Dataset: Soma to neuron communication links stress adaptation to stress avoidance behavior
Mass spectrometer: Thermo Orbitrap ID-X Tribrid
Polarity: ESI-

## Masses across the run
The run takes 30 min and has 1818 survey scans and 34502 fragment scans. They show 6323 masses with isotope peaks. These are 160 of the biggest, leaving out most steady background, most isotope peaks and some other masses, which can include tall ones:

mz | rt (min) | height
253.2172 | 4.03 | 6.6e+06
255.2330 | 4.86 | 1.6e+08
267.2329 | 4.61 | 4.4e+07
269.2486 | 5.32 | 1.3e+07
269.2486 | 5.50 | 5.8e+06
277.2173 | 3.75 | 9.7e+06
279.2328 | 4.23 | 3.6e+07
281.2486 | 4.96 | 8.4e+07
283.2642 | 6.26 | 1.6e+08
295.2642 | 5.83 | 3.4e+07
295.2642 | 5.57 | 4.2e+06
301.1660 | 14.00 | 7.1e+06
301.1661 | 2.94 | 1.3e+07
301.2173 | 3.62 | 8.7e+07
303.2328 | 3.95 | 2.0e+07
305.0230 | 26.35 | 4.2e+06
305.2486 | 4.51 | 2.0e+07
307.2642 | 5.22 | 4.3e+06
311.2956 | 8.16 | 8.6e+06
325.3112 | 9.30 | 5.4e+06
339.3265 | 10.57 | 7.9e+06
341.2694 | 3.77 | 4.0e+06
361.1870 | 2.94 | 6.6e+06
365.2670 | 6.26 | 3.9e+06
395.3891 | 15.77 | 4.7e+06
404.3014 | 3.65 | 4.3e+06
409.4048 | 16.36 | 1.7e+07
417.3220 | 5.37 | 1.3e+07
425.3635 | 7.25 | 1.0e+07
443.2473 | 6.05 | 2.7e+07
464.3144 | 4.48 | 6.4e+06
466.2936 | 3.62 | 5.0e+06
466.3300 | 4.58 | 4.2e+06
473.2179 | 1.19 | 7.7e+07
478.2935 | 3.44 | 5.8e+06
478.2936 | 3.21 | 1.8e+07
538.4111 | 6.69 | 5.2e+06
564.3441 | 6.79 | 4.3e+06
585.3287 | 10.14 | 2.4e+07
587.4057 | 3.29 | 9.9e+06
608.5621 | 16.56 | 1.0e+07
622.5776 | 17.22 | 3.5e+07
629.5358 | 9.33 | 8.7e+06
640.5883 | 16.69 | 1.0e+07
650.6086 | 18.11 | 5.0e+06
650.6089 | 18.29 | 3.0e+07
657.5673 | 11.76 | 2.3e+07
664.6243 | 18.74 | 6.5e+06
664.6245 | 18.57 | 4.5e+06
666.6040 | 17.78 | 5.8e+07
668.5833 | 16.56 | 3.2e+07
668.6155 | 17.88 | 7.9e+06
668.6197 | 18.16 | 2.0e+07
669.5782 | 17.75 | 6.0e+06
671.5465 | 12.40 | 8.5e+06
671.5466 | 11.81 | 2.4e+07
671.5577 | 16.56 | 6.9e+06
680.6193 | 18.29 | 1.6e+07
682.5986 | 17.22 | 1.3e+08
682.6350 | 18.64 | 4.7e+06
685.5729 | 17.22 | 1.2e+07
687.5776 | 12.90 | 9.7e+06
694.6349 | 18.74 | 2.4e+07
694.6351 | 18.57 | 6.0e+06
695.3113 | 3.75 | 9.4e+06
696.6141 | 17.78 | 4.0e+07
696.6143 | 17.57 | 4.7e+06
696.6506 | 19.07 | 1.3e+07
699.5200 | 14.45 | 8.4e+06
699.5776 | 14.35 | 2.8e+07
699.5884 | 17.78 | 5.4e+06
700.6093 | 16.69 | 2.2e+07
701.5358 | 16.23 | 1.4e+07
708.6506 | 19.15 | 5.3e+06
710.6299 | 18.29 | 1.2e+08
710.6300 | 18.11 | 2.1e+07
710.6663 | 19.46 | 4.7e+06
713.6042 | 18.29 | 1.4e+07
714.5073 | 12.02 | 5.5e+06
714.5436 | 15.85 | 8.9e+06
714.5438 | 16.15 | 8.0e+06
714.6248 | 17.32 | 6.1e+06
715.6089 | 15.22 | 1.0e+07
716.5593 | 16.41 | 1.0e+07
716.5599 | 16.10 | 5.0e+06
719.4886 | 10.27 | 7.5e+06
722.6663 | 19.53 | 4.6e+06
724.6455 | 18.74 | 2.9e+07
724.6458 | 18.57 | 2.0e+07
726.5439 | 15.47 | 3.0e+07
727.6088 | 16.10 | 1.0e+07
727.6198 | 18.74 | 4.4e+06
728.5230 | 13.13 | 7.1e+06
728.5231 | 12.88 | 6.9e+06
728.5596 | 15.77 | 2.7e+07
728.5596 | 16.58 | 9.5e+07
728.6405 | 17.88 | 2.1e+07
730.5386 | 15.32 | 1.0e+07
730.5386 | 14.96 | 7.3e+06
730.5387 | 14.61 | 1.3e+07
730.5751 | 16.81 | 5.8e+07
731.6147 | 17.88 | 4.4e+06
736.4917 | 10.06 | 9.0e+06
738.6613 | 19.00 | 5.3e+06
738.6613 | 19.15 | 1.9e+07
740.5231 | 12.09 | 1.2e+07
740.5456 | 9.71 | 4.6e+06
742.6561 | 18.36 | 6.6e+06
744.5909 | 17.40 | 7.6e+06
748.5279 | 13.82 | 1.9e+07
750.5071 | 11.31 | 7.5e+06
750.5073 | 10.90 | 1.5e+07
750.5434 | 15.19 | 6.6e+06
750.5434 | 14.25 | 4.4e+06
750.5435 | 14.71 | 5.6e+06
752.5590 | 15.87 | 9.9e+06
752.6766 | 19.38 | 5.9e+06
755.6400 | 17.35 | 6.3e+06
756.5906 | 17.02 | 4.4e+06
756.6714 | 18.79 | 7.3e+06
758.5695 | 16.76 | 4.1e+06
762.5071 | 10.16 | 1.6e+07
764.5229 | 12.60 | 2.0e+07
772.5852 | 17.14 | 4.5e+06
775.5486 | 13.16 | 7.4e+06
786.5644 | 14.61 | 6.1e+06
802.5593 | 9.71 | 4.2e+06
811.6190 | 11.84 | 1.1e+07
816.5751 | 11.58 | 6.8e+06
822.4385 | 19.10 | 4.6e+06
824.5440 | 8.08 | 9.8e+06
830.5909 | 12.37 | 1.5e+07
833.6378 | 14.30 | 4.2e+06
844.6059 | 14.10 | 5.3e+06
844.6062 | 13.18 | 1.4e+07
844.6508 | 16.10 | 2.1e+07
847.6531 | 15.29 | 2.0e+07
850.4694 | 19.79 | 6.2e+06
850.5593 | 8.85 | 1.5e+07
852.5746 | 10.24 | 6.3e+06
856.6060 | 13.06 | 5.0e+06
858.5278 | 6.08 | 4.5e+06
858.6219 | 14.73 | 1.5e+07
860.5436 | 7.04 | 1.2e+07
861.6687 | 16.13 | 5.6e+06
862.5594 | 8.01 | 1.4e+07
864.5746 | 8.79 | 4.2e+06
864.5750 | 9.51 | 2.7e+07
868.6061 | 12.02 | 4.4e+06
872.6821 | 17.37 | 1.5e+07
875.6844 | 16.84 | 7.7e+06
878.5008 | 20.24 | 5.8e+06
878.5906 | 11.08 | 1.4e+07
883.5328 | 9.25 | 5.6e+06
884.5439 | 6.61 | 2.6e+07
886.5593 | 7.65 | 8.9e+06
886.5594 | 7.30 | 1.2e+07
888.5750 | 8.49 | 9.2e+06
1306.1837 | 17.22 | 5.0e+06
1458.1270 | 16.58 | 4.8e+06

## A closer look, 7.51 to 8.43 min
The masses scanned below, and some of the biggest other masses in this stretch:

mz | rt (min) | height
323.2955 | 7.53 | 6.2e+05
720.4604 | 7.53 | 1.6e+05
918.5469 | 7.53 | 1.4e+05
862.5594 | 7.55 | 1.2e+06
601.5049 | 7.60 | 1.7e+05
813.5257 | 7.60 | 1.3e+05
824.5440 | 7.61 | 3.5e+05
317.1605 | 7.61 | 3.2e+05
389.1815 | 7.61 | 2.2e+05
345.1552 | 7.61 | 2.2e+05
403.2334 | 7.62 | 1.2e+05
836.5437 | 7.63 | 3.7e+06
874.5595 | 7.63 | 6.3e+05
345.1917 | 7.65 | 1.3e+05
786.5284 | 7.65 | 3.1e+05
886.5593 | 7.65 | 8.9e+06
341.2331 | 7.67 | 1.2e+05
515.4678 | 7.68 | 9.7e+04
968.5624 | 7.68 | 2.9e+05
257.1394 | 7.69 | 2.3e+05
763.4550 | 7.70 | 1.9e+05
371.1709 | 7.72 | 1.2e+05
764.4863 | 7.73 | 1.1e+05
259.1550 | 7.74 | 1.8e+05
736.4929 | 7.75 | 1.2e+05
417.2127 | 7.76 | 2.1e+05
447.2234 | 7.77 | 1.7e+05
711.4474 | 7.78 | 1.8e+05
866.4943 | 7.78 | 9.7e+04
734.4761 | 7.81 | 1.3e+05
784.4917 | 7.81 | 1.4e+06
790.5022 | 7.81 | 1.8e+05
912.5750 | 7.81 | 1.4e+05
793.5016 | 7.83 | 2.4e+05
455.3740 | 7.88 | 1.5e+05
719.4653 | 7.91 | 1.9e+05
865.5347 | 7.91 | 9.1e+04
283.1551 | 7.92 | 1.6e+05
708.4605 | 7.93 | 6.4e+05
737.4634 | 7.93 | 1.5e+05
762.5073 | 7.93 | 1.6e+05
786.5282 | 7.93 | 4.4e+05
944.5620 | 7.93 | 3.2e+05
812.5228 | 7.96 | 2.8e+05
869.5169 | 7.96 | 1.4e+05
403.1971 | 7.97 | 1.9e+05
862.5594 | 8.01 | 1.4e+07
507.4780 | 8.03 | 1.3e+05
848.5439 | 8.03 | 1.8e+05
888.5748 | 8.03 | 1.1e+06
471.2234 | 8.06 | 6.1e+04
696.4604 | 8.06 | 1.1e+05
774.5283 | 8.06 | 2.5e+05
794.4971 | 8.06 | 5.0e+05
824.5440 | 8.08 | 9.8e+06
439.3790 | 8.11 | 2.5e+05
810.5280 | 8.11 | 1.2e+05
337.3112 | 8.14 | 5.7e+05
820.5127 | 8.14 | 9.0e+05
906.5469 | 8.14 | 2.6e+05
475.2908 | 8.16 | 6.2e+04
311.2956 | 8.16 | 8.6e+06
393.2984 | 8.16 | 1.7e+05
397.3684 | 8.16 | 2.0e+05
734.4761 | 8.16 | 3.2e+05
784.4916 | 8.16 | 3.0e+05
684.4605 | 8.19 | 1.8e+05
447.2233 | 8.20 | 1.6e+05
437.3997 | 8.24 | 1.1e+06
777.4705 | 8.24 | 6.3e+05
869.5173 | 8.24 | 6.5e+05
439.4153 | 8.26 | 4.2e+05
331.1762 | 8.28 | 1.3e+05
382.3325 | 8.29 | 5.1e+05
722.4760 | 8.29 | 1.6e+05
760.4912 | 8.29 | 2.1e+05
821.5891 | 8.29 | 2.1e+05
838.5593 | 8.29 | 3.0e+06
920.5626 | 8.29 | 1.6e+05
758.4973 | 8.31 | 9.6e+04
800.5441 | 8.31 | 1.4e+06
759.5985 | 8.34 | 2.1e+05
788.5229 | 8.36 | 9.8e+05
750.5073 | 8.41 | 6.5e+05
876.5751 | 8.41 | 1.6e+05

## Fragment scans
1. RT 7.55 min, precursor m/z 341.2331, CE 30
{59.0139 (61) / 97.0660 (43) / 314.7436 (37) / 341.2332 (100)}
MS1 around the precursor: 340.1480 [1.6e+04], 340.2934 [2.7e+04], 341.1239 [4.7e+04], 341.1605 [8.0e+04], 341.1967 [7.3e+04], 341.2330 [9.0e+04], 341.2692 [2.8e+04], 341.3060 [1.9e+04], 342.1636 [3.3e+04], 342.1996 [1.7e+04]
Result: Ion formula C19H33O5-; adduct and structure open.
Peak formulas, by exact mass: 59.0139 C2H3O2-; 97.0660 C6H9O-; 341.2332 C19H33O5- precursor

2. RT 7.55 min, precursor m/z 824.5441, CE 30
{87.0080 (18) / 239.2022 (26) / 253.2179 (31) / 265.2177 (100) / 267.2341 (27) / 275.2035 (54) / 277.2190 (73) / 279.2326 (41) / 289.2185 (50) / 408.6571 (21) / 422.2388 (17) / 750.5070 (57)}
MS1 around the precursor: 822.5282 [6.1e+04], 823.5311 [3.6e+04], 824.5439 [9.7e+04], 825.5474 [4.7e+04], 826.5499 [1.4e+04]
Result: The fragments point to phosphatidylcholine: PC 16:1_19:4, C43H76NO8P, [M+CH3COO]-.
Peak formulas, by exact mass: 87.0080 C3H3O3-; 239.2022 C15H27O2-; 253.2179 C16H29O2-; 265.2177 C17H29O2-; 279.2326 C18H31O2-; 750.5070 C42H73NO8P- (loss of C3H6O2)

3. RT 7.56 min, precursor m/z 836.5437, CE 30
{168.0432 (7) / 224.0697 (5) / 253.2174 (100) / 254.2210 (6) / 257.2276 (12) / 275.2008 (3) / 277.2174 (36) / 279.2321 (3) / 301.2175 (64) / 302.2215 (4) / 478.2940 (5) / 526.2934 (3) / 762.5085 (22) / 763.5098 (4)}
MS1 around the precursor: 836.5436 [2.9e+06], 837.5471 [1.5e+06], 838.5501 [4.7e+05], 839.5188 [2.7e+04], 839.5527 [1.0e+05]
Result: Lipid: PC 36:6 (C44H76NO8P, [M+CH3COO]-). Only the total of carbons and double bonds is known.
Peak formulas, by exact mass: 168.0432 C4H11NO4P-; 224.0697 C7H15NO5P-; 253.2174 C16H29O2-; 257.2276 C19H29-; 277.2174 C18H29O2-; 301.2175 C20H29O2-; 478.2940 C23H45NO7P-; 762.5085 C43H73NO8P- (loss of C3H6O2)

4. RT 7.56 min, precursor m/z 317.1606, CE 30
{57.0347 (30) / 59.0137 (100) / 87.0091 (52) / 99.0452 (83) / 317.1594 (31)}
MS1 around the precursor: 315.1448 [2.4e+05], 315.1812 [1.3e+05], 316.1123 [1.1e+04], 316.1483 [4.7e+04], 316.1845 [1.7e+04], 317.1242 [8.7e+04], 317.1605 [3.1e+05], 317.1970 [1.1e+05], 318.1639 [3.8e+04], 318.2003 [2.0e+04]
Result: Ion formula C15H25O7-; adduct and structure open.
Peak formulas, by exact mass: 57.0347 C3H5O-; 59.0137 C2H3O2-; 87.0091 C3H3O3-; 99.0452 C5H7O2-; 317.1594 C15H25O7- precursor

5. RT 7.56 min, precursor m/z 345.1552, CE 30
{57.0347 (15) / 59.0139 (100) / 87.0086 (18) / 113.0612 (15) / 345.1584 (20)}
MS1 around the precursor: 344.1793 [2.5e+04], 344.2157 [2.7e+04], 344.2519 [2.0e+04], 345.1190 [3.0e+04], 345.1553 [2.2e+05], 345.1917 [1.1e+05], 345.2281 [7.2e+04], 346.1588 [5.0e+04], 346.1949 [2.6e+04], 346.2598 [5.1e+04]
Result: Ion formula C16H25O8-; adduct and structure open.
Peak formulas, by exact mass: 57.0347 C3H5O-; 59.0139 C2H3O2-; 87.0086 C3H3O3-; 113.0612 C6H9O2-; 345.1584 C16H25O8- precursor

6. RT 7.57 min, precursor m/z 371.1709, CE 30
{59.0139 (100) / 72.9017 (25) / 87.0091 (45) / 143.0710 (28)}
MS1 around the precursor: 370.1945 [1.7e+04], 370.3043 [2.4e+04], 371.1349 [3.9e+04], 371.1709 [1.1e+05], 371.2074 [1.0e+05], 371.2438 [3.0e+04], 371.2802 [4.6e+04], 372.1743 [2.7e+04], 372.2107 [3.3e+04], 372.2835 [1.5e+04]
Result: Ion formula C18H27O8-; adduct and structure open.
Peak formulas, by exact mass: 59.0139 C2H3O2-; 87.0091 C3H3O3-; 143.0710 C7H11O3-

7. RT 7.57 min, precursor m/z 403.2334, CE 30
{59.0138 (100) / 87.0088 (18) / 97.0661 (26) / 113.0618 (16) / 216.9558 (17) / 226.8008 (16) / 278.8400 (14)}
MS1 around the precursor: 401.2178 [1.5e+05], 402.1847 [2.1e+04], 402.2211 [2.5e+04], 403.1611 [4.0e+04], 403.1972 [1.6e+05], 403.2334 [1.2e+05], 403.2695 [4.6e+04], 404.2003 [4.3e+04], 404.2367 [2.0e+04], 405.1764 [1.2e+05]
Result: Ion formula C20H35O8-; adduct and structure open.
Peak formulas, by exact mass: 59.0138 C2H3O2-; 87.0088 C3H3O3-; 97.0661 C6H9O-

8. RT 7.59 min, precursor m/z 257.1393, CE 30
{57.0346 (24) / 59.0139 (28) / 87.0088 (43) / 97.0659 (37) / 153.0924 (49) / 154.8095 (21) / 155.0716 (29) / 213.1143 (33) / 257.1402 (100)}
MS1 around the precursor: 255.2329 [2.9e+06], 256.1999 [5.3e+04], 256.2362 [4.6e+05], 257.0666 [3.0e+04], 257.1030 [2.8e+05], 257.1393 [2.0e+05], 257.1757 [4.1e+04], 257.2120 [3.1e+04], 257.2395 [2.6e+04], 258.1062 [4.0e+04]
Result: Ion formula C13H21O5-; adduct and structure open.
Peak formulas, by exact mass: 57.0346 C3H5O-; 59.0139 C2H3O2-; 87.0088 C3H3O3-; 97.0659 C6H9O-; 153.0924 C9H13O2-; 155.0716 C8H11O3-; 257.1402 C13H21O5- precursor

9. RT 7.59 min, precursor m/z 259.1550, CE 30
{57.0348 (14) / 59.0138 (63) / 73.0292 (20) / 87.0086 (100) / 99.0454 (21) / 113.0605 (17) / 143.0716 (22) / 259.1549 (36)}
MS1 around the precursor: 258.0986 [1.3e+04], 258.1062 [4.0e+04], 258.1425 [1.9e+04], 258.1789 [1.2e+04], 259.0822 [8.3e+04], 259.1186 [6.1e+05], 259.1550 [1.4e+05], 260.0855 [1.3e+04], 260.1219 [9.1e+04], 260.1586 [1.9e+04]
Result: Ion formula C13H23O5-; adduct and structure open.
Peak formulas, by exact mass: 57.0348 C3H5O-; 59.0138 C2H3O2-; 73.0292 C3H5O2-; 87.0086 C3H3O3-; 99.0454 C5H7O2-; 113.0605 C6H9O2-; 143.0716 C7H11O3-; 259.1549 C13H23O5- precursor

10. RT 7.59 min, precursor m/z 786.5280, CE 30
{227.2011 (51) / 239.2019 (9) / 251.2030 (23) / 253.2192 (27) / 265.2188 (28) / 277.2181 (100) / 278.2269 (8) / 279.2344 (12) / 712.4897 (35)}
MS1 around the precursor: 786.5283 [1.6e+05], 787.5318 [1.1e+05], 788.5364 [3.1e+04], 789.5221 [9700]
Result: Level 3: PC 14:0_18:3 | C40H74NO8P | [M+CH3COO]-.
Peak formulas, by exact mass: 227.2011 C14H27O2-; 239.2019 C15H27O2-; 277.2181 C18H29O2-

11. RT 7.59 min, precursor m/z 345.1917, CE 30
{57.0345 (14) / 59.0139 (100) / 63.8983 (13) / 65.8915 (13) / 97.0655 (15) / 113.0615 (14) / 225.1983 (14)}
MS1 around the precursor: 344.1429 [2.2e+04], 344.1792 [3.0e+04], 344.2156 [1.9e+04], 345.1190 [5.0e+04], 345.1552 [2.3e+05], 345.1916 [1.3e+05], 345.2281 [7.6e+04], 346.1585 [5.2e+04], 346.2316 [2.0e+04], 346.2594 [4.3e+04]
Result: Ion formula C17H29O7-; adduct and structure open.
Peak formulas, by exact mass: 57.0345 C3H5O-; 59.0139 C2H3O2-; 97.0655 C6H9O-; 113.0615 C6H9O2-

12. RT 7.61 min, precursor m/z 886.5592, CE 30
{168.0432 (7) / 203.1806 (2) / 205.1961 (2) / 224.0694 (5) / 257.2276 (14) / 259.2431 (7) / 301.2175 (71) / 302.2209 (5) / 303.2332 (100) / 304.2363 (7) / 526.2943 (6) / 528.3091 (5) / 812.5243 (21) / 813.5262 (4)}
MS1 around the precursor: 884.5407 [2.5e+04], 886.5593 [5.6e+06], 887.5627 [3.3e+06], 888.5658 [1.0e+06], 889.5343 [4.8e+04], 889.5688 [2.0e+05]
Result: The fragments point to phosphatidylcholine: PC 20:4_20:5, C48H78NO8P, [M+CH3COO]-.
Peak formulas, by exact mass: 168.0432 C4H11NO4P-; 224.0694 C7H15NO5P-; 257.2276 C19H29-; 259.2431 C19H31-; 301.2175 C20H29O2-; 303.2332 C20H31O2-; 526.2943 C27H45NO7P-; 528.3091 C27H47NO7P-; 812.5243 C47H75NO8P- (loss of C3H6O2)

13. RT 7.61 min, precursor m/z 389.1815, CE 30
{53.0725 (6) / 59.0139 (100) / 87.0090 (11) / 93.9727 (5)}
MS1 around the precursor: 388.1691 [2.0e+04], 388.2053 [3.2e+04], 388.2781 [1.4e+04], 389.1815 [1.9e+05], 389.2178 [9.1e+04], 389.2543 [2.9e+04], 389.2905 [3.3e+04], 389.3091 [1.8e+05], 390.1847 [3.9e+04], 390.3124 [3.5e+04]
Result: Ion formula C18H29O9-; adduct and structure open.
Peak formulas, by exact mass: 59.0139 C2H3O2-; 87.0090 C3H3O3-

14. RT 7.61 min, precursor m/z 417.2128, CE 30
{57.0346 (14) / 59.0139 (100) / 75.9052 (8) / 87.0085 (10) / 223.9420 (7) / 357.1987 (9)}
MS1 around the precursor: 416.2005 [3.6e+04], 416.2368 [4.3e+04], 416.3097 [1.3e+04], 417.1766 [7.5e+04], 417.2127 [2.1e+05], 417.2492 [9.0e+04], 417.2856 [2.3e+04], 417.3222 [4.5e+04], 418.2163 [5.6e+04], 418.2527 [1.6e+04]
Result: Ion formula C20H33O9-; adduct and structure open.
Peak formulas, by exact mass: 57.0346 C3H5O-; 59.0139 C2H3O2-; 87.0085 C3H3O3-

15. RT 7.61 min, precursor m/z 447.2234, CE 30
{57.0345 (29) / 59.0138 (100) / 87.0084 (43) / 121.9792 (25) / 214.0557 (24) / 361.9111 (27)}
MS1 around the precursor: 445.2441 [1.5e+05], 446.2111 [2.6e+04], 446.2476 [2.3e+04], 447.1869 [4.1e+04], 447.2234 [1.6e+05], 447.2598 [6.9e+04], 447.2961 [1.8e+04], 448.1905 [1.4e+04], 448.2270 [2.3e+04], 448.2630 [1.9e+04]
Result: Ion formula C21H35O10-; adduct and structure open.
Peak formulas, by exact mass: 57.0345 C3H5O-; 59.0138 C2H3O2-; 87.0084 C3H3O3-

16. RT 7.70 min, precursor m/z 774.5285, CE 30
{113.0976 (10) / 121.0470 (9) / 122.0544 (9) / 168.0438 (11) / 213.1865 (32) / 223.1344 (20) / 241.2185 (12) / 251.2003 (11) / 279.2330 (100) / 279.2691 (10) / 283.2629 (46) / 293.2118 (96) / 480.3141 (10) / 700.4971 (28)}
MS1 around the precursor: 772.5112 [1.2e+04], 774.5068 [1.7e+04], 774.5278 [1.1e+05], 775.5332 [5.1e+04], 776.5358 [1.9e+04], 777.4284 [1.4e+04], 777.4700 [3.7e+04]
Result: Ion formula C41H77NO10P-; adduct and structure open. Class: Glycerophospholipids.
Peak formulas, by exact mass: 113.0976 C7H13O-; 168.0438 C4H11NO4P-; 213.1865 C13H25O2-; 223.1344 C13H19O3-; 279.2330 C18H31O2-; 279.2691 C19H35O-; 293.2118 C18H29O3-

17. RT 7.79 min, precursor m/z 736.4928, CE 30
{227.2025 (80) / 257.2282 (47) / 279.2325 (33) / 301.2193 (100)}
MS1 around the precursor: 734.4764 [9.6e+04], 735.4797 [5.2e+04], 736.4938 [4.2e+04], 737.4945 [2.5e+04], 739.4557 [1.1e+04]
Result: Ion formula C41H71NO8P-; adduct and structure open.
Peak formulas, by exact mass: 227.2025 C14H27O2-; 257.2282 C19H29-; 279.2325 C18H31O2-

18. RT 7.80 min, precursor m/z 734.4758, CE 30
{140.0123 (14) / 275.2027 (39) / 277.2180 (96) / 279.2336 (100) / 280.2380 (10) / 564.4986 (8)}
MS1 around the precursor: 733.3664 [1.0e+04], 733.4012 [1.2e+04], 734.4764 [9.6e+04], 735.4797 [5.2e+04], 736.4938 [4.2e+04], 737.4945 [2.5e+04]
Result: phosphatidylethanolamine; PE 36:6; C41H70NO8P; [M-H]-. Sum composition; the individual chains are not resolved.
Peak formulas, by exact mass: 140.0123 C2H7NO4P-; 275.2027 C18H27O2-; 277.2180 C18H29O2-; 279.2336 C18H31O2-; 564.4986 C35H66NO4-

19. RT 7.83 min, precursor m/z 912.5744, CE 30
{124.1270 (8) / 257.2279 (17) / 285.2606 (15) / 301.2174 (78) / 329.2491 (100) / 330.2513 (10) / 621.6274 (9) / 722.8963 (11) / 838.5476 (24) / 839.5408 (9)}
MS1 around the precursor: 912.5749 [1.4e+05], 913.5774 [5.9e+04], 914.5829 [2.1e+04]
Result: Ion C52H83NO10P-, likely [M+CH3COO]- of C50H80NO8P; structure open. Class: Glycerophospholipids.
Peak formulas, by exact mass: 257.2279 C19H29-; 301.2174 C20H29O2-; 329.2491 C22H33O2-

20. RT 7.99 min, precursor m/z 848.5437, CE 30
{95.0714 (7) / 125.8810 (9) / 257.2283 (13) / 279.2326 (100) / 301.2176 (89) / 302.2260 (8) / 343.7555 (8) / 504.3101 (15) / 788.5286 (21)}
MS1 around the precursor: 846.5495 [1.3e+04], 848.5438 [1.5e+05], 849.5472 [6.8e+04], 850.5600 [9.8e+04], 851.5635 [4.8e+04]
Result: Ion C47H79NO10P-, likely [M+HCOO]- of C46H78NO8P; structure open.
Peak formulas, by exact mass: 257.2283 C19H29-; 279.2326 C18H31O2-; 301.2176 C20H29O2-; 504.3101 C25H47NO7P-

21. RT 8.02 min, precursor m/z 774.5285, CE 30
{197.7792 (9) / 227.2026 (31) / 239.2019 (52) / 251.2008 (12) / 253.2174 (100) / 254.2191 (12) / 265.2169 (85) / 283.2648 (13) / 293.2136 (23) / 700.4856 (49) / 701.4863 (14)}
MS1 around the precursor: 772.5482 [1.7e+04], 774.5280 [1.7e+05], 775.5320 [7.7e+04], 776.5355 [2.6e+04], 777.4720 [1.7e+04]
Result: Ion C41H77NO10P-, likely [M+CH3COO]- of C39H74NO8P; structure open.
Peak formulas, by exact mass: 227.2026 C14H27O2-; 239.2019 C15H27O2-; 251.2008 C16H27O2-; 253.2174 C16H29O2-; 265.2169 C17H29O2-; 283.2648 C18H35O2-

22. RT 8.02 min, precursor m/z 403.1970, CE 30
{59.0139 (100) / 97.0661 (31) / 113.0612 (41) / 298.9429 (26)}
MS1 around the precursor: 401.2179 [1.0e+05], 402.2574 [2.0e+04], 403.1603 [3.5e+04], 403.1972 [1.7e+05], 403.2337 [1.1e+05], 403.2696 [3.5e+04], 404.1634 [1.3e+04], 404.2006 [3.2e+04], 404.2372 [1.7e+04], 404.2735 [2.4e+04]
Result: Ion formula C19H31O9-; adduct and structure open.
Peak formulas, by exact mass: 59.0139 C2H3O2-; 97.0661 C6H9O-; 113.0612 C6H9O2-

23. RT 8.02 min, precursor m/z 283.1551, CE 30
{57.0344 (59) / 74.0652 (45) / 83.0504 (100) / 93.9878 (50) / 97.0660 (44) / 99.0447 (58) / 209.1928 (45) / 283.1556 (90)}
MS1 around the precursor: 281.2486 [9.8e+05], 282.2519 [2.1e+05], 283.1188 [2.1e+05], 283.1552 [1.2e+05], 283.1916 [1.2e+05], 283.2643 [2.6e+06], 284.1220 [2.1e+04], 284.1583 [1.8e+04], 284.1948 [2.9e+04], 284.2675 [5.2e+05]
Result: Ion formula C15H23O5-; adduct and structure open.
Peak formulas, by exact mass: 57.0344 C3H5O-; 83.0504 C5H7O-; 97.0660 C6H9O-; 99.0447 C5H7O2-; 283.1556 C15H23O5- precursor

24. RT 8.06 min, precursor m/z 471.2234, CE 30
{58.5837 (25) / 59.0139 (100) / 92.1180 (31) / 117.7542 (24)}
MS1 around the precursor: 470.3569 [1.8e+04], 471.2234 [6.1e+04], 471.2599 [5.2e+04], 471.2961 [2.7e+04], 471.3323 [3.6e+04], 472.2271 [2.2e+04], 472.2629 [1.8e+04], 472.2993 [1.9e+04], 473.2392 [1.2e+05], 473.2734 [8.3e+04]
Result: Ion formula probably C23H35O10-. This ion alone may not settle the call. The spectrum may be mixed.
Peak formulas, by exact mass: 59.0139 C2H3O2-

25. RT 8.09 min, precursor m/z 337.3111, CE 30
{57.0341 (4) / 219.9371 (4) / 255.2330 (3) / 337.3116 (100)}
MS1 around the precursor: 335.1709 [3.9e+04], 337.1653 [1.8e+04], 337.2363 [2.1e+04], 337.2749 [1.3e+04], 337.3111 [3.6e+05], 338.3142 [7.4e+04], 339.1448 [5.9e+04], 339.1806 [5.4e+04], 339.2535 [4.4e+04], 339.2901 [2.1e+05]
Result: Ion formula C22H41O2-; adduct and structure open.
Peak formulas, by exact mass: 57.0341 C3H5O-; 255.2330 C16H31O2- (loss of C6H10); 337.3116 C22H41O2- precursor

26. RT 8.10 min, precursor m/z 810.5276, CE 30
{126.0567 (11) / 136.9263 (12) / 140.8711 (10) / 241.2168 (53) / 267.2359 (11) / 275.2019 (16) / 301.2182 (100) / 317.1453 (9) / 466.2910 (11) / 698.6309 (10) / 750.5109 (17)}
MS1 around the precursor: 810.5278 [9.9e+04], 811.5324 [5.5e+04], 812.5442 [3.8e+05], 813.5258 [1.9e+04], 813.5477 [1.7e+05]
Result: Lipid: PC 15:0_20:5 (C43H76NO8P, [M+HCOO]-). Double-bond positions are not determined.
Peak formulas, by exact mass: 126.0567 C6H8NO2-; 241.2168 C15H29O2-; 275.2019 C18H27O2-; 301.2182 C20H29O2-

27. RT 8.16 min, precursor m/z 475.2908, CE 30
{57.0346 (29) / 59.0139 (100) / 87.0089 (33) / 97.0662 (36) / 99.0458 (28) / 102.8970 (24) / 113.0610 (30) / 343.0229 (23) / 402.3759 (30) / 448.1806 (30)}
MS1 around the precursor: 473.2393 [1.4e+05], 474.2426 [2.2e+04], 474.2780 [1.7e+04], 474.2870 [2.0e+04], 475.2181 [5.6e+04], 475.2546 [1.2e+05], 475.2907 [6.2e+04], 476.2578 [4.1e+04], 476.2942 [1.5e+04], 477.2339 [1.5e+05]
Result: Ion formula probably C24H43O9-. This ion alone may not settle the call. The spectrum may be mixed.
Peak formulas, by exact mass: 57.0346 C3H5O-; 59.0139 C2H3O2-; 87.0089 C3H3O3-; 97.0662 C6H9O-; 99.0458 C5H7O2-; 113.0610 C6H9O2-

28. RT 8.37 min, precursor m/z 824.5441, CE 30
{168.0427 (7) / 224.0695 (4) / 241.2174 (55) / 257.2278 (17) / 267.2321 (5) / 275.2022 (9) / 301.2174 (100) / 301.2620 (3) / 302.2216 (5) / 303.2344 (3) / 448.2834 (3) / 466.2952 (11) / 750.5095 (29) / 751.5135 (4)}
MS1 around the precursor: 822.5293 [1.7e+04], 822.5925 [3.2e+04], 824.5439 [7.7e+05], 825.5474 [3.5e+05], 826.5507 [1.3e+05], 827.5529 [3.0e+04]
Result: PC 15:0_20:5, C43H76NO8P, [M+CH3COO]-; phosphatidylcholine by its class-specific fragments. Double-bond positions are not determined.
Peak formulas, by exact mass: 168.0427 C4H11NO4P-; 241.2174 C15H29O2-; 257.2278 C19H29-; 267.2321 C17H31O2-; 275.2022 C18H27O2-; 301.2174 C20H29O2-; 466.2952 C22H45NO7P-; 750.5095 C42H73NO8P- (loss of C3H6O2)

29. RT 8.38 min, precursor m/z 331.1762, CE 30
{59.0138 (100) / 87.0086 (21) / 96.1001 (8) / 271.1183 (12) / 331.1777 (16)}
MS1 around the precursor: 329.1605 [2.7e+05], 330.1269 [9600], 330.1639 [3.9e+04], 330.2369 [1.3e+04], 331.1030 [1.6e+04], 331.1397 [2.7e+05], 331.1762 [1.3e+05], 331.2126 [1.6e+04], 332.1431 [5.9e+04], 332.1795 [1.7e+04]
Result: Ion formula C16H27O7-; adduct and structure open.
Peak formulas, by exact mass: 59.0138 C2H3O2-; 87.0086 C3H3O3-; 271.1183 C13H19O6- (loss of C3H8O); 331.1777 C16H27O7- precursor

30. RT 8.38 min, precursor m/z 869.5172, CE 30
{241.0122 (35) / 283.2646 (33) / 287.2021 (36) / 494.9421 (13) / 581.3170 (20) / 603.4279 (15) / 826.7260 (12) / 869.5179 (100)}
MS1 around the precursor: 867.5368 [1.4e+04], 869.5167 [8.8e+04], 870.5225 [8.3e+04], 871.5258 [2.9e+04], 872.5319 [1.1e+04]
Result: Level 3: PI 18:0_19:5 | C46H79O13P | [M-H]-. Double-bond positions are not determined.
Peak formulas, by exact mass: 241.0122 C6H10O8P-; 283.2646 C18H35O2-; 287.2021 C19H27O2-; 603.4279 C36H59O7-; 869.5179 C46H78O13P- precursor

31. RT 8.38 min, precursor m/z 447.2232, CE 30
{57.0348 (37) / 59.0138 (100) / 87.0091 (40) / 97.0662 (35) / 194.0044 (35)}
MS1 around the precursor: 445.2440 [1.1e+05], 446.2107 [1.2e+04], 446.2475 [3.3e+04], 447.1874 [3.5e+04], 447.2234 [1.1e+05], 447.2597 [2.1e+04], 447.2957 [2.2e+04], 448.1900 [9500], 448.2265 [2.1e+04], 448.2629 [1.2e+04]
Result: Ion formula C21H35O10-; adduct and structure open. Class: Prenol lipids.
Peak formulas, by exact mass: 57.0348 C3H5O-; 59.0138 C2H3O2-; 87.0091 C3H3O3-; 97.0662 C6H9O-

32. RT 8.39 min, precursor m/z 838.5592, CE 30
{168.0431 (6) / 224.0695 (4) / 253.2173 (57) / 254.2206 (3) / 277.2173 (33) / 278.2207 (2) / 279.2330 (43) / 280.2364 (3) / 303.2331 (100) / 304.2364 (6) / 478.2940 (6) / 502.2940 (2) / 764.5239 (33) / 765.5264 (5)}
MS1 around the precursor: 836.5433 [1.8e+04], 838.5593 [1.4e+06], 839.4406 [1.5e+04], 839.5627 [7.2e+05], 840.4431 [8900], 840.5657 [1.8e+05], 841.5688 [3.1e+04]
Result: phosphatidylcholine; PC 36:5; C44H78NO8P; [M+CH3COO]-. Only the total of carbons and double bonds is known.
Peak formulas, by exact mass: 168.0431 C4H11NO4P-; 224.0695 C7H15NO5P-; 253.2173 C16H29O2-; 277.2173 C18H29O2-; 279.2330 C18H31O2-; 303.2331 C20H31O2-; 478.2940 C23H45NO7P-; 764.5239 C43H75NO8P- (loss of C3H6O2)

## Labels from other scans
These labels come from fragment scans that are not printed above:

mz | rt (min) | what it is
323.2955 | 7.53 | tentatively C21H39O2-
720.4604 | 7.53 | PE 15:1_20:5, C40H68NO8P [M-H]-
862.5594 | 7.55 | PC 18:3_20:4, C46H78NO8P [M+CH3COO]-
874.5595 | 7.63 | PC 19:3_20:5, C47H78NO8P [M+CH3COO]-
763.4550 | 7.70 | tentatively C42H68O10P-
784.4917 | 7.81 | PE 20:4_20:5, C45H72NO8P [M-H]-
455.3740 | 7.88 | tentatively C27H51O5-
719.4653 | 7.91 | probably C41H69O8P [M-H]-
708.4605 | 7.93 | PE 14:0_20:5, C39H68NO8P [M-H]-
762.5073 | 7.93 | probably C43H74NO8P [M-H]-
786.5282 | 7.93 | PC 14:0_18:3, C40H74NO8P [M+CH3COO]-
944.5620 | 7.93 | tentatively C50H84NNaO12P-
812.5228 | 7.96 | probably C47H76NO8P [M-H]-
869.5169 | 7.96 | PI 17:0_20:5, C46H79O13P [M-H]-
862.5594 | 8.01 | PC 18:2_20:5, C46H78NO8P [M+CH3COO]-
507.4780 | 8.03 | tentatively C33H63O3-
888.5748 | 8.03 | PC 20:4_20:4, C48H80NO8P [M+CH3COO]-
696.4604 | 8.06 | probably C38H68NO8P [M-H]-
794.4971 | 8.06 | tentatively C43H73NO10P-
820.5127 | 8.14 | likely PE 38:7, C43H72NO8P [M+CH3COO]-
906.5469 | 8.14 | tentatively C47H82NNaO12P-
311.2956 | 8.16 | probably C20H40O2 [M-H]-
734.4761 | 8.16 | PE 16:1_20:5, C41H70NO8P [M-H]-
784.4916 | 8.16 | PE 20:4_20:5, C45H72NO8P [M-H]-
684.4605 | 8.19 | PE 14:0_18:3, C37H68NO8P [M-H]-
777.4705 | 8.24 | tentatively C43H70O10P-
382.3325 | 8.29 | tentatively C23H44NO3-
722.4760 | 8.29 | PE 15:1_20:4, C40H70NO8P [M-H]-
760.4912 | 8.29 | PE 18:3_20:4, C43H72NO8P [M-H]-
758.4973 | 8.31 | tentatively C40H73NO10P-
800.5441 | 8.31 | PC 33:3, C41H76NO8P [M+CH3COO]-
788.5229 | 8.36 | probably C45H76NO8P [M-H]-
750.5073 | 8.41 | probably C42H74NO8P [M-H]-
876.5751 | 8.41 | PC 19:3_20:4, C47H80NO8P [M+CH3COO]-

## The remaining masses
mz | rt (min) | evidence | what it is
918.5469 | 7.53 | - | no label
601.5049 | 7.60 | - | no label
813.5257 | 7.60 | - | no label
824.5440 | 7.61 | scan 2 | PC 16:1_19:4, C43H76NO8P [M+CH3COO]-
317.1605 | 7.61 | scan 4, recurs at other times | C15H25O7- (perhaps background, or a peak's tail)
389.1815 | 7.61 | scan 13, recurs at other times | C18H29O9- (perhaps background, or a peak's tail)
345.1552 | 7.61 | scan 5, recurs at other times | C16H25O8- (perhaps background, or a peak's tail)
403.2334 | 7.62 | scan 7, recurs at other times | C20H35O8- (perhaps background, or a peak's tail)
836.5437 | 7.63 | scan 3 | PC 36:6, C44H76NO8P [M+CH3COO]-
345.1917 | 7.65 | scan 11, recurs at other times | C17H29O7- (perhaps background, or a peak's tail)
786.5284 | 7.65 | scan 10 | PC 14:0_18:3, C40H74NO8P [M+CH3COO]-
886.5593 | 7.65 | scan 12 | PC 20:4_20:5, C48H78NO8P [M+CH3COO]-
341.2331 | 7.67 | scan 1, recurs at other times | C19H33O5- (perhaps background, or a peak's tail)
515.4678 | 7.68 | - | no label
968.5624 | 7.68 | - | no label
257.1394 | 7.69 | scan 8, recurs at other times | C13H21O5- (perhaps background, or a peak's tail)
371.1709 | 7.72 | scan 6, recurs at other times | C18H27O8- (perhaps background, or a peak's tail)
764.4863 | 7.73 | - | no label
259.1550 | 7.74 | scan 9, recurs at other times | C13H23O5- (perhaps background, or a peak's tail)
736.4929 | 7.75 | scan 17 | C41H71NO8P-
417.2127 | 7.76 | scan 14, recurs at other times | C20H33O9- (perhaps background, or a peak's tail)
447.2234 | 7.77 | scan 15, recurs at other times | C21H35O10- (perhaps background, or a peak's tail)
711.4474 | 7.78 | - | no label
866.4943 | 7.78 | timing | probably [M-H+CH3COONa]- of the molecule that gives 784.4917 (PE 20:4_20:5)
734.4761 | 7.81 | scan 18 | PE 36:6, C41H70NO8P [M-H]-
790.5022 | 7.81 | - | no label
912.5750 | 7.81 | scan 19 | probably C50H80NO8P [M+CH3COO]-
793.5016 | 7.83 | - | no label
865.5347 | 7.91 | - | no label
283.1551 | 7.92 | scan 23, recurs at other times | C15H23O5- (perhaps background, or a peak's tail)
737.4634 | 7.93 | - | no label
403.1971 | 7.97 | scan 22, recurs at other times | C19H31O9- (perhaps background, or a peak's tail)
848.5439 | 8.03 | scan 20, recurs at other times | probably C46H78NO8P [M+HCOO]- (perhaps background, or a peak's tail)
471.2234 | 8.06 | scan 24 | tentatively C23H35O10- (the spectrum may be mixed)
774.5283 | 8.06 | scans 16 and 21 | probably C39H74NO8P [M+CH3COO]-
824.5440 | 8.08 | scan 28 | PC 15:0_20:5, C43H76NO8P [M+CH3COO]-
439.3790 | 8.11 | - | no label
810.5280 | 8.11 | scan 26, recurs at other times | PC 15:0_20:5, C43H76NO8P [M+HCOO]- (perhaps background, or a peak's tail)
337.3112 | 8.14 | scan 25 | C22H41O2-
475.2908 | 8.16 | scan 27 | tentatively C24H43O9- (the spectrum may be mixed)
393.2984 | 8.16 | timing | probably [M-H+CH3COONa]- of the molecule that gives 311.2956 (C20H40O2)
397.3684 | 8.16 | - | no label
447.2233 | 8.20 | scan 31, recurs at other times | C21H35O10- (perhaps background, or a peak's tail)
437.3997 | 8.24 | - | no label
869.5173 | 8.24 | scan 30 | PI 18:0_19:5, C46H79O13P [M-H]-
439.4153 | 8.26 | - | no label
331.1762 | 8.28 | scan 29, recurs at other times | C16H27O7- (perhaps background, or a peak's tail)
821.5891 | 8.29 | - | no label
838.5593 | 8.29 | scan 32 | PC 36:5, C44H78NO8P [M+CH3COO]-
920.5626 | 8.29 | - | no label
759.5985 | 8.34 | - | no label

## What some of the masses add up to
- At 7.81 min, 2 masses probably come from one molecule, PE 20:4_20:5 (C45H72NO8P): 784.4917 [M-H]- and 866.4943 [M-H+CH3COONa]-.
- At 8.16 min, 2 masses probably come from one molecule, C20H40O2: 311.2956 [M-H]- and 393.2984 [M-H+CH3COONa]-.